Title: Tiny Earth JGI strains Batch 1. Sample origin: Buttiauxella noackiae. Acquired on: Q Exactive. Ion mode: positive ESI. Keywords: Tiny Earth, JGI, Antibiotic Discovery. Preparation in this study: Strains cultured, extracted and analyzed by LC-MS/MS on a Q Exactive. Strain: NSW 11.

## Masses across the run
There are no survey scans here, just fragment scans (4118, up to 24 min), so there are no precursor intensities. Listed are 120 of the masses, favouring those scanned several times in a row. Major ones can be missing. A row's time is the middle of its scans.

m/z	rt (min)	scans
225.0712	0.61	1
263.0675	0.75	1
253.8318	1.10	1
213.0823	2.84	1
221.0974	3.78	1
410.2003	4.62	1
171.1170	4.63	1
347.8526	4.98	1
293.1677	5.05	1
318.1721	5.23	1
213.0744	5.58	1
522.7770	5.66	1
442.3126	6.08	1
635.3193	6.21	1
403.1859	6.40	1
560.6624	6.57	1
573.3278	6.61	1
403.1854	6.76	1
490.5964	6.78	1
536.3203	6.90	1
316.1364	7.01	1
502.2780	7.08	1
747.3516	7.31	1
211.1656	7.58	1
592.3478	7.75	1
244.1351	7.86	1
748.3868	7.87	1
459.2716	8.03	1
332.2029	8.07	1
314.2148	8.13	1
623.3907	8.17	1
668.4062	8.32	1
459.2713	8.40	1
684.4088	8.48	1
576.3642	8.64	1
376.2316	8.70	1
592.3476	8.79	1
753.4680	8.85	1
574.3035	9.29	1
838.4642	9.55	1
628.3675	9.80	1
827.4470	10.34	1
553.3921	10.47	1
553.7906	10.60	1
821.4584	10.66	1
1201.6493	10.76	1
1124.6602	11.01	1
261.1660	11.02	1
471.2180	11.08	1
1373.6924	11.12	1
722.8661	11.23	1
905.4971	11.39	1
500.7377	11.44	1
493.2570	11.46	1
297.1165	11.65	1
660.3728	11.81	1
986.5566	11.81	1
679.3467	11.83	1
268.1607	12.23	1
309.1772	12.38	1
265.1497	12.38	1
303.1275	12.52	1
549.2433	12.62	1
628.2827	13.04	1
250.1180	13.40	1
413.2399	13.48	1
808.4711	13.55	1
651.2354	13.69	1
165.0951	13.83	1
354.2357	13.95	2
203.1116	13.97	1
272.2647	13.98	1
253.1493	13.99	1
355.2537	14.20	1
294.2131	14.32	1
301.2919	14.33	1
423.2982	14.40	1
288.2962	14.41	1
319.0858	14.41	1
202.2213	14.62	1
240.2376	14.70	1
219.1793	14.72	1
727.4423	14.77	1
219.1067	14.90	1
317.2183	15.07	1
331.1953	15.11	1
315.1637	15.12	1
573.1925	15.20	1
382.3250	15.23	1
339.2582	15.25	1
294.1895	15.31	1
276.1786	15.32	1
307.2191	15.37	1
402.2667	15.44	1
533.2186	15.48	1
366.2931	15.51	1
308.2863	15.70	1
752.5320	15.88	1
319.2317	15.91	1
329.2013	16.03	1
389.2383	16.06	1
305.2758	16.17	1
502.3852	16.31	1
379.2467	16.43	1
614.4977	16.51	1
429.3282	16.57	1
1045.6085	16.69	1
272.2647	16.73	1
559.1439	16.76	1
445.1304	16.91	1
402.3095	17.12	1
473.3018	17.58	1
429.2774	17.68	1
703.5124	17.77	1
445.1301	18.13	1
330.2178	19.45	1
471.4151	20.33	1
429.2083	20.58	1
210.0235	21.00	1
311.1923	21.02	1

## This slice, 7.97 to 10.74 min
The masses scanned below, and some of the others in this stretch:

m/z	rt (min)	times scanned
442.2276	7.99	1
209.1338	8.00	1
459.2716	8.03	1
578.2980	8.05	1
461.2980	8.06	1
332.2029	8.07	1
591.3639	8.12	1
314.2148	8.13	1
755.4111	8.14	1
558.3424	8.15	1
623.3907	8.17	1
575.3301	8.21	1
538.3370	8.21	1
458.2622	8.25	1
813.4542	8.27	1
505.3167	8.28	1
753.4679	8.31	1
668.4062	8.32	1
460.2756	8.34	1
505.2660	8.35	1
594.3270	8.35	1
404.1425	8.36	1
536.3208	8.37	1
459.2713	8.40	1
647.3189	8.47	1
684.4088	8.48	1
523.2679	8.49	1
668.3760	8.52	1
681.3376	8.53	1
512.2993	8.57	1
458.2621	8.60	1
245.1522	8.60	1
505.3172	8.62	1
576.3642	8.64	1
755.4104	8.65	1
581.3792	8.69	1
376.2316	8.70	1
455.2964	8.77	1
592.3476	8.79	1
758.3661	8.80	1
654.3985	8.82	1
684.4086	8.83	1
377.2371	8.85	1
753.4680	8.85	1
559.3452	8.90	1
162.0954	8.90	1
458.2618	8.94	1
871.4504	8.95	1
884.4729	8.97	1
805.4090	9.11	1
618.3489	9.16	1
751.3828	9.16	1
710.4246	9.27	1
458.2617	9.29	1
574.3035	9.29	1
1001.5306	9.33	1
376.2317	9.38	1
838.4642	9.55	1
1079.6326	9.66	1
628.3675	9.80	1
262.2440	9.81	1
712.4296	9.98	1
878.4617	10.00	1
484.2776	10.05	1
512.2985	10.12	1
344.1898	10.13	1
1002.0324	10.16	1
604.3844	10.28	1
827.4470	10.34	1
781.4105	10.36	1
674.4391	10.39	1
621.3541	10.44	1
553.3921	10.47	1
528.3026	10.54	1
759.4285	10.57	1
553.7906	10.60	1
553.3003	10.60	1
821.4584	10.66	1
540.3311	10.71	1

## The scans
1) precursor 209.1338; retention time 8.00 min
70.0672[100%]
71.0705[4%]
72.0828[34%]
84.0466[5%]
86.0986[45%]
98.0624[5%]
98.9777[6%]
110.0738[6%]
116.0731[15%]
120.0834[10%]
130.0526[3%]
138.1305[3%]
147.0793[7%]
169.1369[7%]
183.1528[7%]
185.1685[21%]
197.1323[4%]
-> Ion formula probably C16H17+. May be an in-source fragment. Much of the strong signal is not assigned to this ion.

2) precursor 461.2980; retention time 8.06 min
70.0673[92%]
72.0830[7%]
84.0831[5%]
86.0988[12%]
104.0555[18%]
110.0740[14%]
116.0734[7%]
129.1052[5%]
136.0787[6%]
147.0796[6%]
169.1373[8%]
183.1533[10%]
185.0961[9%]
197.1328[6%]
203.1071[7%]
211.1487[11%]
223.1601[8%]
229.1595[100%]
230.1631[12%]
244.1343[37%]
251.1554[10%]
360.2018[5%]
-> Ion formula probably C21H41N4O7+. This ion alone may not settle the call.
Annotated peaks:
185.0961 C13H13O+
197.1328 C15H17+
203.1071 C13H15O2+
211.1487 C16H19+
244.1343 C15H18NO2+
251.1554 C17H19N2+

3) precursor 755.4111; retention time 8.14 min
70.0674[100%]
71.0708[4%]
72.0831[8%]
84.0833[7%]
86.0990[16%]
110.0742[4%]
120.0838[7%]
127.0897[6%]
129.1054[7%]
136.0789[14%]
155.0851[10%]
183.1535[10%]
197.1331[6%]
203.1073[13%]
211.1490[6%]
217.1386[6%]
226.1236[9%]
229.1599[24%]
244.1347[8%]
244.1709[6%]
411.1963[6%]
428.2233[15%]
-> Ion formula probably C35H56N8NaO9+. This ion alone may not settle the call. Much of the strong signal is not assigned to this ion.

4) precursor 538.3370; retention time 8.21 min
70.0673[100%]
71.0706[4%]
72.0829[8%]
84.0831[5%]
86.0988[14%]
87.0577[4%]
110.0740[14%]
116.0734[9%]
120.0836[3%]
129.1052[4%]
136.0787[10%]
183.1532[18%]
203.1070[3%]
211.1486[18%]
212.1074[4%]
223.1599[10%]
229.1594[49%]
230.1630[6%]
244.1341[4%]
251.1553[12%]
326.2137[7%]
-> Ion formula probably C25H44N7O6+. The call may need more than this one scan. Much of the strong signal is not assigned to this ion.

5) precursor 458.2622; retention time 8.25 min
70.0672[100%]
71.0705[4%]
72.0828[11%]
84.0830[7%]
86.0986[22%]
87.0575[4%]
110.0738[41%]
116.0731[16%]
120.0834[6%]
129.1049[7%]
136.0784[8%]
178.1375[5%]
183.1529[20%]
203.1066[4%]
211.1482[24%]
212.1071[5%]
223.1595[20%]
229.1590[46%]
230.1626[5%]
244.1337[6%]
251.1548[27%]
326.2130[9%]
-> Composition C20H36N5O7+; not identified further. This ion alone may not settle the call. Much of the strong signal is not assigned to this ion.

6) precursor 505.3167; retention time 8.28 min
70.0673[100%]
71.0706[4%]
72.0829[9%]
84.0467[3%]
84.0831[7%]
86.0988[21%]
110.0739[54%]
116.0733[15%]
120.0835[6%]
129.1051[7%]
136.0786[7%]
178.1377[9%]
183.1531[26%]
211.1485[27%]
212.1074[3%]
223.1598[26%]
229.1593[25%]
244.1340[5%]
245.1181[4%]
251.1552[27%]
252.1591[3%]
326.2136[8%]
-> Ion formula probably C29H45O7+. The call may need more than this one scan. Much of the strong signal is not assigned to this ion.

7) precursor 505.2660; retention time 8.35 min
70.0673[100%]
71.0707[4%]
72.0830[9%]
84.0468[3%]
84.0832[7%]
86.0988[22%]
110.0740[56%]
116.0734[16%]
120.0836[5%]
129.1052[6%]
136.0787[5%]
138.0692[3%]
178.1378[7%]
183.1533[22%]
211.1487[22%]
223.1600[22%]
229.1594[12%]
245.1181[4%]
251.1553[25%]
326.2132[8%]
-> Ion formula probably C25H37N4O7+. The call may need more than this one scan. Much of the strong signal is not assigned to this ion.

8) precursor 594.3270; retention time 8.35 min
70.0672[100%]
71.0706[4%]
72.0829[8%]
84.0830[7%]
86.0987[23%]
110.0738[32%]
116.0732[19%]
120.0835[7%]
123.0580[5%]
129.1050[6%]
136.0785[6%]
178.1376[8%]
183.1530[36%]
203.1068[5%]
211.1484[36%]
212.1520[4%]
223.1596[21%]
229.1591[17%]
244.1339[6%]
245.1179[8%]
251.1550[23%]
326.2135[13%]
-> Composition C30H45N5NaO6+; not identified further. This ion alone may not settle the call. Much of the strong signal is not assigned to this ion.

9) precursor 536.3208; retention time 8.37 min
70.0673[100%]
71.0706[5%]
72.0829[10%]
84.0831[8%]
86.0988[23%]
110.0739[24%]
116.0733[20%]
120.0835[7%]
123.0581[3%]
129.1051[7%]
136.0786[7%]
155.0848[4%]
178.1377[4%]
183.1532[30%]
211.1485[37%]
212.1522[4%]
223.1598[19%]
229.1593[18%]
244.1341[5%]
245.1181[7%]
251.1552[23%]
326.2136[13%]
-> C25H42N7O6+; most likely C25H41N7O6 as [M+H]+. No structure assigned. Much of the strong signal is not assigned to this ion.

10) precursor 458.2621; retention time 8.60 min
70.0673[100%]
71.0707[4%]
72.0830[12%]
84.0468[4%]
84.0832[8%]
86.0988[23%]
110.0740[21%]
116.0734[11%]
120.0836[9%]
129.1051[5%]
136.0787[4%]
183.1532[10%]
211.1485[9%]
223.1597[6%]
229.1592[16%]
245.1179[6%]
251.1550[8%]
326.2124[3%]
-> Composition C20H36N5O7+; not identified further. This ion alone may not settle the call. Much of the strong signal is not assigned to this ion.

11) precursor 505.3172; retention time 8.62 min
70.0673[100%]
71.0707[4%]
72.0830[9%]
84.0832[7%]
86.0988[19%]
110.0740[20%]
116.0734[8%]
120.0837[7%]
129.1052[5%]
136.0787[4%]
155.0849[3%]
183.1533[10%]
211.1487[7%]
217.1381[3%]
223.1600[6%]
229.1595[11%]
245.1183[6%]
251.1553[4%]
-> Ion formula probably C29H45O7+. The call may need more than this one scan. Much of the strong signal is not assigned to this ion.

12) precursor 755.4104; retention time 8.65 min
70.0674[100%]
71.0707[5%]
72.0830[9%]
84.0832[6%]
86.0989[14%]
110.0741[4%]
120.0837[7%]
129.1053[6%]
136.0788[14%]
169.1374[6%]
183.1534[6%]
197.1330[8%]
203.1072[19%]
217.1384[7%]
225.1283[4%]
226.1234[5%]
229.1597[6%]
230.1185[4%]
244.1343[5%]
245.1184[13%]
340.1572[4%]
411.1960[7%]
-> Ion formula probably C35H56N8NaO9+. This ion alone may not settle the call. Much of the strong signal is not assigned to this ion.

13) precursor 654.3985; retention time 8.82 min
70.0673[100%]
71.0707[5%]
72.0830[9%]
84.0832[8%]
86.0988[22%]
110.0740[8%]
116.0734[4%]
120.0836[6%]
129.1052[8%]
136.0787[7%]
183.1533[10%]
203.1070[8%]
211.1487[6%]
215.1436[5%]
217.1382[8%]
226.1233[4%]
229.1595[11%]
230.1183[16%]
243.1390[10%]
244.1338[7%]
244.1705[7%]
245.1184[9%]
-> Ion formula probably C34H52N7O6+. Much of the strong signal is not assigned to this ion.

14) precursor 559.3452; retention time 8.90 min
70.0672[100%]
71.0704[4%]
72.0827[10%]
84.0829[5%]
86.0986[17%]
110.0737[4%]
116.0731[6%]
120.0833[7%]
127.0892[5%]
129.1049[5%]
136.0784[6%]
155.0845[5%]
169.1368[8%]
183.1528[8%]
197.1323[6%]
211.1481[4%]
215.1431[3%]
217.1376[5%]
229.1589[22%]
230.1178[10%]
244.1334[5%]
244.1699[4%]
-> Ion formula probably C25H47N6O8+. The call may need more than this one scan. Much of the strong signal is not assigned to this ion.

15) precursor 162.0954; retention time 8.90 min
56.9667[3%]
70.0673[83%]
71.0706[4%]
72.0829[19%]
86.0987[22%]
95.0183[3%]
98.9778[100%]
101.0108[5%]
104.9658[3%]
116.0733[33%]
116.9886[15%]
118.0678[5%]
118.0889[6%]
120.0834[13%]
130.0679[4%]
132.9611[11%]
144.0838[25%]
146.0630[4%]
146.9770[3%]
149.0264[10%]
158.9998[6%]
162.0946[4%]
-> Ion formula probably C7H16NOS+. The call may need more than this one scan. Much of the strong signal is not assigned to this ion.

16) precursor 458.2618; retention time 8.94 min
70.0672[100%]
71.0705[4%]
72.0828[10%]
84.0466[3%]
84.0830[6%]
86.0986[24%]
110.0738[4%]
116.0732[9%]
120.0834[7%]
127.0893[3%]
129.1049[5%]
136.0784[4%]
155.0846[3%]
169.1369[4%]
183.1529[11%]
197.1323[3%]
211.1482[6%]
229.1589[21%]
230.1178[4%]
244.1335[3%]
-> Composition C20H36N5O7+; not identified further. This ion alone may not settle the call. Much of the strong signal is not assigned to this ion.

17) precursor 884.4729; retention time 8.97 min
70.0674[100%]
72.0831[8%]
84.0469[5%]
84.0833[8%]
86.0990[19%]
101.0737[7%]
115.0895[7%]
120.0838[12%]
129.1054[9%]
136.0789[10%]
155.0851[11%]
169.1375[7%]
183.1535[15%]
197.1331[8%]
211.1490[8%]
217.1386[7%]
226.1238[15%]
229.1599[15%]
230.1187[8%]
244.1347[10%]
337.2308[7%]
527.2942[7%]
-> Ion formula probably C39H66N9O14+. The call may need more than this one scan. Much of the strong signal is not assigned to this ion.

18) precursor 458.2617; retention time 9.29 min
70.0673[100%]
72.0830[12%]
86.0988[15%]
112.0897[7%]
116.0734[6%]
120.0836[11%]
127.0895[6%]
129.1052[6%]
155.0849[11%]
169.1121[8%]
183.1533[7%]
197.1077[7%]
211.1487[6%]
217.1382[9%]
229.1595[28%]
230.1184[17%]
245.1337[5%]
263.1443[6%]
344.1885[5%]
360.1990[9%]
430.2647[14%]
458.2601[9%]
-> Ion formula probably C20H36N5O7+. This ion alone may not settle the call. Much of the strong signal is not assigned to this ion.

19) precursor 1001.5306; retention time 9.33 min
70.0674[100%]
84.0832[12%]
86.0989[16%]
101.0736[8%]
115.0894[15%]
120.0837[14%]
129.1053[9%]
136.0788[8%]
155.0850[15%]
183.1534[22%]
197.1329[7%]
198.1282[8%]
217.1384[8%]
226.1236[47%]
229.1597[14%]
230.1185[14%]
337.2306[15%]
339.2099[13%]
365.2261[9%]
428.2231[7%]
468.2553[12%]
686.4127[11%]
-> Ion formula probably C47H73N10O14+. A better scan would help confirm this.

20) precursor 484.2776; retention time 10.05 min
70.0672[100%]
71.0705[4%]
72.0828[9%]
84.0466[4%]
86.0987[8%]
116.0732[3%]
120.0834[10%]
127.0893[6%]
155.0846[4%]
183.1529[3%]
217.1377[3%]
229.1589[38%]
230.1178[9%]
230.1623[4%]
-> Ion formula probably C22H38N5O7+. Much of the strong signal is not assigned to this ion.

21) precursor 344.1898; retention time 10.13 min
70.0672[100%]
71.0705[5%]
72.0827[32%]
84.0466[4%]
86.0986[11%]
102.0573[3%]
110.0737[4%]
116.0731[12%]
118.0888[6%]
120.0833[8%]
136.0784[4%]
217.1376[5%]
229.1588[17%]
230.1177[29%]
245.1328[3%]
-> Ion formula probably C17H30NO4S+. The call may need more than this one scan. Much of the strong signal is not assigned to this ion.

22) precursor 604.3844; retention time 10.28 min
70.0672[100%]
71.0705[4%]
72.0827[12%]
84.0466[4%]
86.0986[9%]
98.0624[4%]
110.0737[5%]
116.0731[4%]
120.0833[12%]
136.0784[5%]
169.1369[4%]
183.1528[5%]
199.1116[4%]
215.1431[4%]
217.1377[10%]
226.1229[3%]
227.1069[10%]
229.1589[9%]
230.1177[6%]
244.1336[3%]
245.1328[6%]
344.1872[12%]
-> Composition C34H54NO8+; not identified further. A better scan would help confirm this. Much of the strong signal is not assigned to this ion.

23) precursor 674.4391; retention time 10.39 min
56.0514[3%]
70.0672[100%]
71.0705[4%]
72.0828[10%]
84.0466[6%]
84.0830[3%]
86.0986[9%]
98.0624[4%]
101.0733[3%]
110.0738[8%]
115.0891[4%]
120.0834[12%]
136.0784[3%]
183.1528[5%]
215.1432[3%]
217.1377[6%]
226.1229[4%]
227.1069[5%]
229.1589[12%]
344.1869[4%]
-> Ion formula probably C37H60N3O8+. Much of the strong signal is not assigned to this ion.

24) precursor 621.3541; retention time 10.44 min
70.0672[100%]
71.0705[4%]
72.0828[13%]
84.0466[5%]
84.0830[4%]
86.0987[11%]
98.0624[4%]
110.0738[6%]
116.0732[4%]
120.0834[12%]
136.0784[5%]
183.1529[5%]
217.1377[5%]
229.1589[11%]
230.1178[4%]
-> Ion formula probably C27H59O11P2+. The call may need more than this one scan. Much of the strong signal is not assigned to this ion.

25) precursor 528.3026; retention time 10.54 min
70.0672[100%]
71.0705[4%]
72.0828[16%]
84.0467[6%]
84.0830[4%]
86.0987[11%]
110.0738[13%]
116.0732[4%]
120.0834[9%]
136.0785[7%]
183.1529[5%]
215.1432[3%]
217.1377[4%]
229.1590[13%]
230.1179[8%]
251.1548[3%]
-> Ion formula probably C24H42N5O8+. The call may need more than this one scan. Much of the strong signal is not assigned to this ion.

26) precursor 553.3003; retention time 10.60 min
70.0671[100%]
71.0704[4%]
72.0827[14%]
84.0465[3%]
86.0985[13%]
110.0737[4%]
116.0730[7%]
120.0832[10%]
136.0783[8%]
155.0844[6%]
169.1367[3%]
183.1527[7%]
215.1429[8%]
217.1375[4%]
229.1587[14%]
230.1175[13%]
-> Ion formula probably C25H41N6O8+. The call may need more than this one scan. Much of the strong signal is not assigned to this ion.

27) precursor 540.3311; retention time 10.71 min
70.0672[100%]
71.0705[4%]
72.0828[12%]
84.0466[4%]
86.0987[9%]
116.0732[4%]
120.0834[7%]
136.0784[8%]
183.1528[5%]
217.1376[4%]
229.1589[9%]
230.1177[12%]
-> Ion formula probably C28H42N7O4+. Much of the strong signal is not assigned to this ion.

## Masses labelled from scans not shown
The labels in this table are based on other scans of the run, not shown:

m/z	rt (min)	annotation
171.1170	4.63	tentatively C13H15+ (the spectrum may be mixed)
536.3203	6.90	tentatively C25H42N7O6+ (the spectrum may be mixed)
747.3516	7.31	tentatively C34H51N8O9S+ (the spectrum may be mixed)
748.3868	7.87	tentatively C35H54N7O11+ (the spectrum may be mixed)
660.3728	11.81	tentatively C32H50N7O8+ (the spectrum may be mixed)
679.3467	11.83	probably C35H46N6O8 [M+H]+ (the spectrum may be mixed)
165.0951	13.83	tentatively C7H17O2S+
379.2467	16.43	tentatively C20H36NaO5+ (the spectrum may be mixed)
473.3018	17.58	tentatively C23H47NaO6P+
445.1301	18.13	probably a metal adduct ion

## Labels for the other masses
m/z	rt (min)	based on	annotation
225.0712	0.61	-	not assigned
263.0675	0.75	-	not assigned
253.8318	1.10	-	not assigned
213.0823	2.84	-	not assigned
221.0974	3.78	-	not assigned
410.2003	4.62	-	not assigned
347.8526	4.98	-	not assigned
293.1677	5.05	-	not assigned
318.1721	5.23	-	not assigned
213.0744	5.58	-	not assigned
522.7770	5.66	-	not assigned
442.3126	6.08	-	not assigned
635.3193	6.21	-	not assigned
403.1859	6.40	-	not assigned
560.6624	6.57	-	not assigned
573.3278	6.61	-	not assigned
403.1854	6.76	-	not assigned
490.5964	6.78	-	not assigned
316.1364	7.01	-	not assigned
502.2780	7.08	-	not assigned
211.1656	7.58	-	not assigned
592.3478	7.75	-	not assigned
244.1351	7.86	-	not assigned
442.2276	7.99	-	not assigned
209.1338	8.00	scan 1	tentatively C16H17+ (the spectrum may be mixed)
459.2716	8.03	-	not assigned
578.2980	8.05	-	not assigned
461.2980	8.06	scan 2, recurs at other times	tentatively C21H41N4O7+ (perhaps background, or a peak's tail)
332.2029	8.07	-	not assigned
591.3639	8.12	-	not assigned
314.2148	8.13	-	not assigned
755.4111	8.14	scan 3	tentatively C35H56N8NaO9+ (the spectrum may be mixed)
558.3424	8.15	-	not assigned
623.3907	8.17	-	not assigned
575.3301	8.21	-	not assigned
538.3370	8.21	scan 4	tentatively C25H44N7O6+ (the spectrum may be mixed)
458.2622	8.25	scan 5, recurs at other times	probably C20H36N5O7+ (the spectrum may be mixed) (perhaps background, or a peak's tail)
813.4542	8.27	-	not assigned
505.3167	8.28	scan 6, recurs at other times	tentatively C29H45O7+ (the spectrum may be mixed) (perhaps background, or a peak's tail)
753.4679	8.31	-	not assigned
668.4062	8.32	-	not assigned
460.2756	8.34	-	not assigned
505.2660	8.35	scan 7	tentatively C25H37N4O7+ (the spectrum may be mixed)
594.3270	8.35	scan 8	probably C30H45N5NaO6+ (the spectrum may be mixed)
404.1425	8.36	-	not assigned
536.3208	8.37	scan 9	probably C25H41N7O6 [M+H]+ (the spectrum may be mixed)
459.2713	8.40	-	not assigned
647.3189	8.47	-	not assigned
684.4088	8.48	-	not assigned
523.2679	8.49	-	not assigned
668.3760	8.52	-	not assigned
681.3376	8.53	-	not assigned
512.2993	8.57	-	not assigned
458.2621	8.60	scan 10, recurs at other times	probably C20H36N5O7+ (the spectrum may be mixed) (perhaps background, or a peak's tail)
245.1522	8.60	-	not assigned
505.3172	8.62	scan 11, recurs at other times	tentatively C29H45O7+ (the spectrum may be mixed) (perhaps background, or a peak's tail)
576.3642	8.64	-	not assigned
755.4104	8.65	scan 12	tentatively C35H56N8NaO9+ (the spectrum may be mixed)
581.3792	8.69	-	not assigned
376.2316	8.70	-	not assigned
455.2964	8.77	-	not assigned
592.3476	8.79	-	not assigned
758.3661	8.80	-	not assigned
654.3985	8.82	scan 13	tentatively C34H52N7O6+ (the spectrum may be mixed)
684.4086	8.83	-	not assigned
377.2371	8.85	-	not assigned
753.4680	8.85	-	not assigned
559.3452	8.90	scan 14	tentatively C25H47N6O8+ (the spectrum may be mixed)
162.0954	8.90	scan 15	tentatively C7H16NOS+ (the spectrum may be mixed)
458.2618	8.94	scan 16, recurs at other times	probably C20H36N5O7+ (the spectrum may be mixed) (perhaps background, or a peak's tail)
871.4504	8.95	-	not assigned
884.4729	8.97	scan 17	tentatively C39H66N9O14+ (the spectrum may be mixed)
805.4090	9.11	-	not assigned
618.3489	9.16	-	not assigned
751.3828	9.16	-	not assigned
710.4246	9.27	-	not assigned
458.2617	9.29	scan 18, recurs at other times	tentatively C20H36N5O7+ (the spectrum may be mixed) (perhaps background, or a peak's tail)
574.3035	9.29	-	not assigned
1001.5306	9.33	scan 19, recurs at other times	tentatively C47H73N10O14+ (perhaps background, or a peak's tail)
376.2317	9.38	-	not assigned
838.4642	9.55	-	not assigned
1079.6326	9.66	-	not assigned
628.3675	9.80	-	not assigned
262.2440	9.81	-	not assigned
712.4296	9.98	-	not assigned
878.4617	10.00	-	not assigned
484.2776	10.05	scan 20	tentatively C22H38N5O7+ (the spectrum may be mixed)
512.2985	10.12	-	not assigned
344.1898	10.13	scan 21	tentatively C17H30NO4S+ (the spectrum may be mixed)
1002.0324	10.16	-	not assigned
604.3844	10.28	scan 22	probably C34H54NO8+ (the spectrum may be mixed)
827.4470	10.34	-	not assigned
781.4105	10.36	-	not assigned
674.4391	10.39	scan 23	tentatively C37H60N3O8+ (the spectrum may be mixed)
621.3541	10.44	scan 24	tentatively C27H59O11P2+ (the spectrum may be mixed)
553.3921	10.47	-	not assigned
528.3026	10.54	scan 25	tentatively C24H42N5O8+ (the spectrum may be mixed)
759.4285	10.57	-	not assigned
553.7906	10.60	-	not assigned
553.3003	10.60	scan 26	tentatively C25H41N6O8+ (the spectrum may be mixed)
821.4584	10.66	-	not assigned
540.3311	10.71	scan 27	tentatively C28H42N7O4+ (the spectrum may be mixed)
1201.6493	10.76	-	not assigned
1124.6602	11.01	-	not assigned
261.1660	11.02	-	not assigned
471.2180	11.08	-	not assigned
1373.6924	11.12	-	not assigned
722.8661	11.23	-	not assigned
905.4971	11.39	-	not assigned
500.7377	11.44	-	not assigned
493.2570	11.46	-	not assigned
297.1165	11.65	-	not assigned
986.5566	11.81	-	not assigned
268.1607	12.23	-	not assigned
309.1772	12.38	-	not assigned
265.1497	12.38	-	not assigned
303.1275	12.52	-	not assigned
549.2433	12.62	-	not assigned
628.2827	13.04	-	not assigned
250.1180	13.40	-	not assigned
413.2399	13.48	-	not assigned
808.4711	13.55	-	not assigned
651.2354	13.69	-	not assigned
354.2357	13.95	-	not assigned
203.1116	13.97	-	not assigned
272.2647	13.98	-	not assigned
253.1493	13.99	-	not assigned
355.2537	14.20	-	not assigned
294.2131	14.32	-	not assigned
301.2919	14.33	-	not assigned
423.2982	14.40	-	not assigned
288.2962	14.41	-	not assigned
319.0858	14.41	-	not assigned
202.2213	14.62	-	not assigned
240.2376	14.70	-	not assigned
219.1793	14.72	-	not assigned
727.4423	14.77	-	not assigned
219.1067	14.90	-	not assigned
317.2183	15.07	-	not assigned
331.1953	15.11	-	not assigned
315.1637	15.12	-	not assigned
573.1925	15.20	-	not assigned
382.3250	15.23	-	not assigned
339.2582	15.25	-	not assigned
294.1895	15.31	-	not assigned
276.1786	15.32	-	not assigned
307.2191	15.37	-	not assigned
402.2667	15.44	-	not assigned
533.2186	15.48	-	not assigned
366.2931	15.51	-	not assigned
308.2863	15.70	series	likely an ethoxylated polymer, one of a series 44.026 Da apart in neutral mass
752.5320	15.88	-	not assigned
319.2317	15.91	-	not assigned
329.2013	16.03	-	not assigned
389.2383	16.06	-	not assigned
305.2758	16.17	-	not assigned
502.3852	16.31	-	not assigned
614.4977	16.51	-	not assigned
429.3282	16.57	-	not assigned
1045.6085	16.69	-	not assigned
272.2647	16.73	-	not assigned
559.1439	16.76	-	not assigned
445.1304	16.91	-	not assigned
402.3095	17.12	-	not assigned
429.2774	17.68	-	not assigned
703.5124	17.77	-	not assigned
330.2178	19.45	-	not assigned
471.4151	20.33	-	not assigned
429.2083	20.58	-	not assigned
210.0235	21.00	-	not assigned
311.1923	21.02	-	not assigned